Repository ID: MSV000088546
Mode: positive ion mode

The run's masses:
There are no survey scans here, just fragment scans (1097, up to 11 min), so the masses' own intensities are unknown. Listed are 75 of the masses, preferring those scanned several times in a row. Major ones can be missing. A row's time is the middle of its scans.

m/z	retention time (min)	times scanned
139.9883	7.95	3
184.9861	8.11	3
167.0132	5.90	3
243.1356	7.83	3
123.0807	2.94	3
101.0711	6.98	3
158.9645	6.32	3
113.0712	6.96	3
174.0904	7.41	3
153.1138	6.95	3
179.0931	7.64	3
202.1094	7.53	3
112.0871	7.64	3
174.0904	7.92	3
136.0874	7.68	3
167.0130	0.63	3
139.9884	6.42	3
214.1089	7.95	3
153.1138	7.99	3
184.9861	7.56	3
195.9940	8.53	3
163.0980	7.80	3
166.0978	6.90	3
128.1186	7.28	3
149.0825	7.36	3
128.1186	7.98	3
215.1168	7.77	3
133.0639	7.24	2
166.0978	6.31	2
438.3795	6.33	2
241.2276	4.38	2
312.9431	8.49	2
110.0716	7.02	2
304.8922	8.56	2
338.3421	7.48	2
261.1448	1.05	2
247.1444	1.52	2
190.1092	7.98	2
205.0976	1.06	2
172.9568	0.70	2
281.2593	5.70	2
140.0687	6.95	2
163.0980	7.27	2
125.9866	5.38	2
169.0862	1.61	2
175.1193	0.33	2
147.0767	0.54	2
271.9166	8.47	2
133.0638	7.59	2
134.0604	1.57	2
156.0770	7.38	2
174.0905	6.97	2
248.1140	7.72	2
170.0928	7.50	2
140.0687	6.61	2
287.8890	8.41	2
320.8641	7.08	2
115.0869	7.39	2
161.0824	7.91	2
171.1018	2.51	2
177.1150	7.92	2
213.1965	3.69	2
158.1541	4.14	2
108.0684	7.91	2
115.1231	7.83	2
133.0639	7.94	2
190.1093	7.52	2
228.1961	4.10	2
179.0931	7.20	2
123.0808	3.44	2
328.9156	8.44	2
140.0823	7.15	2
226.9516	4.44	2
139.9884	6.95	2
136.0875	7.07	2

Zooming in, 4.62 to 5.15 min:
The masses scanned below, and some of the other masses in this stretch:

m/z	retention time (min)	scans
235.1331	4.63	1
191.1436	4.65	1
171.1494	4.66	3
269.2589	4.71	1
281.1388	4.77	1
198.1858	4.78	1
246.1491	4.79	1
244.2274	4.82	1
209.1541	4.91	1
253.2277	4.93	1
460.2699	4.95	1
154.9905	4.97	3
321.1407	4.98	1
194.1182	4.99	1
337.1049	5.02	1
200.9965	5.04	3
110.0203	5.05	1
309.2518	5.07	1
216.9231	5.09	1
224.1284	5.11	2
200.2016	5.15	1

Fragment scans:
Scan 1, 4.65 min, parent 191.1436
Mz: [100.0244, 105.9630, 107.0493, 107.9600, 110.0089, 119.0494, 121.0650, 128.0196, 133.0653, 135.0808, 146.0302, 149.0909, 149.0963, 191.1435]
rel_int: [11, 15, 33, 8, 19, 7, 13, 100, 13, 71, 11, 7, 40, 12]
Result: Composition C13H19O+; not identified further. This scan alone may not settle the call. Estimated probability 0.98.
Peak formulas, by exact mass:
- 107.0493 C7H7O+ (loss of C6H12)
- 119.0494 C8H7O+ (loss of C5H12)
- 121.0650 C8H9O+ (loss of C5H10)
- 133.0653 C9H9O+ (loss of C4H10)
- 135.0808 C9H11O+ (loss of C4H8)
- 149.0963 C10H13O+ (loss of C3H6)
- 191.1435 precursor

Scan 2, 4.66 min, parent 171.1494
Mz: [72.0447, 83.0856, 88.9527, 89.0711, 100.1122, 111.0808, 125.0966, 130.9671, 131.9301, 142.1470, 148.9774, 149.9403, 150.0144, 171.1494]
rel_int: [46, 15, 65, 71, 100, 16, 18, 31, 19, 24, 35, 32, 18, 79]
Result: Ion C9H19N2O+, likely [M+H]+ of C9H18N2O; structure open. Estimated probability 0.82.
Peak formulas, by exact mass:
- 72.0447 C3H6NO+ (loss of C6H13N)
- 83.0856 C6H11+ (loss of C3H8N2O)
- 89.0711 C3H9N2O+ (loss of C6H10)
- 100.1122 C6H14N+ (loss of C3H5NO)
- 111.0808 C7H11O+ (loss of C2H8N2)
- 125.0966 C8H13O+ (loss of CH6N2)
- 171.1494 precursor

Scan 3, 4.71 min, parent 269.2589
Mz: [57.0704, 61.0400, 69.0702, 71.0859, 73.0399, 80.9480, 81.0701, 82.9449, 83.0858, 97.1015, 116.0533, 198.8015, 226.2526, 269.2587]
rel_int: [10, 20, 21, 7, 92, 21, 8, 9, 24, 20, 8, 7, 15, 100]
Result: Ion C16H33N2O+, likely [M+H]+ of C16H32N2O; structure open. Estimated probability 0.79.
Peak formulas, by exact mass:
- 57.0704 C4H9+
- 69.0702 C5H9+
- 71.0859 C5H11+
- 73.0399 C2H5N2O+
- 81.0701 C6H9+
- 83.0858 C6H11+
- 97.1015 C7H13+
- 226.2526 C15H32N+ (loss of HNCO)
- 269.2587 precursor

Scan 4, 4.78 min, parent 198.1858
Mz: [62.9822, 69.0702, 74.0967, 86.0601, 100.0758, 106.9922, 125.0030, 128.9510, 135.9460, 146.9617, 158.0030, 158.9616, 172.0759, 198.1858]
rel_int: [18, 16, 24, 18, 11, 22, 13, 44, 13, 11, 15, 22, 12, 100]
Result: Composition C12H24NO+; not identified further. This scan alone may not settle the call. Much of the strong signal is not assigned to this ion.

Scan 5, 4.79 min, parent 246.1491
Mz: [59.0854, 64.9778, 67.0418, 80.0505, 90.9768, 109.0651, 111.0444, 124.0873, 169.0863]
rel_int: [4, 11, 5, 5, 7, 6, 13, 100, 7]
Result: By mass alone: 124.0873 C6H10N3+, 111.0444 C6H7O2+, 109.0651 C7H9O+. Formula: undetermined. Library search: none.

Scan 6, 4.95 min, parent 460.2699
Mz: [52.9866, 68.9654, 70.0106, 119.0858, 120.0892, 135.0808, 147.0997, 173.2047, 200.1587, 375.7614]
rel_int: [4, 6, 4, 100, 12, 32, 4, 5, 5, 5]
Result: Best ion formula, uncertain: C26H38NO6+. This scan alone may not settle the call. Estimated probability 0.70.
Peak formulas, by exact mass:
- 119.0858 C9H11+
- 135.0808 C9H11O+

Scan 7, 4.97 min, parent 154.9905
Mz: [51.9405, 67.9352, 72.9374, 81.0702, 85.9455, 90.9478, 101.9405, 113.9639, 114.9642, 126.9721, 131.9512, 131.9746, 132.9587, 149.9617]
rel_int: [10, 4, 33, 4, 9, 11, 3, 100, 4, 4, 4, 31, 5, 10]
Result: Likely inorganic or metal-containing ion. Estimated probability 0.80.

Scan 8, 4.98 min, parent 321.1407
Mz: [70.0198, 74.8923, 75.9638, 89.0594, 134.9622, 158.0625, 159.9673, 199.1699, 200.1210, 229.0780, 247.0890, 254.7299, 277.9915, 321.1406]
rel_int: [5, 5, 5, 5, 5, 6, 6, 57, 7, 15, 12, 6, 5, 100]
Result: By mass alone: 89.0594 C4H9O2+. Formula: undetermined. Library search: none.

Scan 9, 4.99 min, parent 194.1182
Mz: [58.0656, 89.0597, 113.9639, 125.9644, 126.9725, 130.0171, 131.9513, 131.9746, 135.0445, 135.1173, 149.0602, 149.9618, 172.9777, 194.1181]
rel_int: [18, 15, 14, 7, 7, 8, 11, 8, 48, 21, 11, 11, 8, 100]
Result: Best ion formula, uncertain: C11H16NO2+. Estimated probability 0.62.
Chance of each structure:
- (3-carboxyphenyl)methyl-trimethylazanium, C[N+](C)(C)Cc1cccc(C(=O)O)c1 as [M]+ (34%)
- (4-carboxyphenyl)methyl-trimethylazanium, C[N+](C)(C)Cc1ccc(C(=O)O)cc1 as [M]+ (12%)
- 1,3-Benzodioxolylbutanamine, CCC(N)Cc1ccc2c(c1)OCO2 as [M+H]+ (5%)
- other (49%)
Peak formulas, by exact mass:
- 58.0656 C3H8N+
- 135.0445 C8H7O2+ (loss of C3H9N)
- 135.1173 C10H15+ (loss of CHNO2)
- 149.0602 C9H9O2+ (loss of C2H7N)
- 194.1181 precursor

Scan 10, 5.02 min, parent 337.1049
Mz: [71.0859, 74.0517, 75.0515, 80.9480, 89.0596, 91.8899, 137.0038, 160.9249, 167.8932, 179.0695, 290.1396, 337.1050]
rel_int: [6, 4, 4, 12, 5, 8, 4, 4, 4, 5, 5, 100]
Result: Best ion formula, uncertain: C18H18NaO5+. This ion alone may not settle the call.

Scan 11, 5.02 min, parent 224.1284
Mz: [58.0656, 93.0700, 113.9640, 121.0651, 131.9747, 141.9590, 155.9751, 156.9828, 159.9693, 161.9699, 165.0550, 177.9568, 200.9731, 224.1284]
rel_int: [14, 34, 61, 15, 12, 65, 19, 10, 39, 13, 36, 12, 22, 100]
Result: Composition C12H18NO3+; not identified further. This scan alone may not settle the call. Much of the strong signal is not assigned to this ion.

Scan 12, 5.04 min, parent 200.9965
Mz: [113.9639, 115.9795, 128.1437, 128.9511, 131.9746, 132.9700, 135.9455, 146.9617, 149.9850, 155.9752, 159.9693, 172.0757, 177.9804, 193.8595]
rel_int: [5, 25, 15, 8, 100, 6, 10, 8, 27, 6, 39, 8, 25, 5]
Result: Likely inorganic or metal-containing ion. Estimated probability 0.80.

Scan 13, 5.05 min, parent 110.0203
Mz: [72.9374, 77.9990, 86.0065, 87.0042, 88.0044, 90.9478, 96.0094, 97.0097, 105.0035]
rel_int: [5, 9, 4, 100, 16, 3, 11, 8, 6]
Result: Likely inorganic or metal-containing ion. This scan alone may not settle the call. Estimated probability 0.89.

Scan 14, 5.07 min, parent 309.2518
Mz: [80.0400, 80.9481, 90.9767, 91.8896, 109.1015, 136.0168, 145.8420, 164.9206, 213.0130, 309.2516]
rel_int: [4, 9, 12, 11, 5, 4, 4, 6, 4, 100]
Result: Best ion formula, uncertain: C16H34N2NaO2+. This ion alone may not settle the call.

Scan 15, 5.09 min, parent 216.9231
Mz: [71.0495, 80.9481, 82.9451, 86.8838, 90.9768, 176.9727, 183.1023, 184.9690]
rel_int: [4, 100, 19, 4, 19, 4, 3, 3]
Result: Likely salt cluster ion: C2O2ClF3Na3+. Estimated probability 0.97.

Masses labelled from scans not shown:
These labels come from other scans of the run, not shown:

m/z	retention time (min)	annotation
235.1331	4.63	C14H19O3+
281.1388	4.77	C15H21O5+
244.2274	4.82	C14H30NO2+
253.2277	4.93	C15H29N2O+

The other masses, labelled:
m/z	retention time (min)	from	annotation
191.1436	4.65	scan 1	probably C13H19O+
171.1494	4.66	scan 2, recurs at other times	probably C9H18N2O [M+H]+ (perhaps background, or a peak's tail)
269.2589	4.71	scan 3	probably C16H32N2O [M+H]+
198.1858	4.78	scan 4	probably C12H24NO+ (the spectrum may be mixed)
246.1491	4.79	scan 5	not assigned
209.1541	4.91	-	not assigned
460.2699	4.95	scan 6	tentatively C26H38NO6+
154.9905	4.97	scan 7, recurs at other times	probably an inorganic or metal-containing ion (perhaps background, or a peak's tail)
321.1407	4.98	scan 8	not assigned
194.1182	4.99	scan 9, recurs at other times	tentatively C11H16NO2+ (perhaps background, or a peak's tail)
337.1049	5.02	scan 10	tentatively C18H18NaO5+
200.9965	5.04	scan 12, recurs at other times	probably an inorganic or metal-containing ion (perhaps background, or a peak's tail)
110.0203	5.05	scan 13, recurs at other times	probably an inorganic or metal-containing ion (perhaps background, or a peak's tail)
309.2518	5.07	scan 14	tentatively C16H34N2NaO2+
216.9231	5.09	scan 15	probably a salt cluster ion
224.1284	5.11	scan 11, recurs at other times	probably C12H18NO3+ (the spectrum may be mixed) (perhaps background, or a peak's tail)
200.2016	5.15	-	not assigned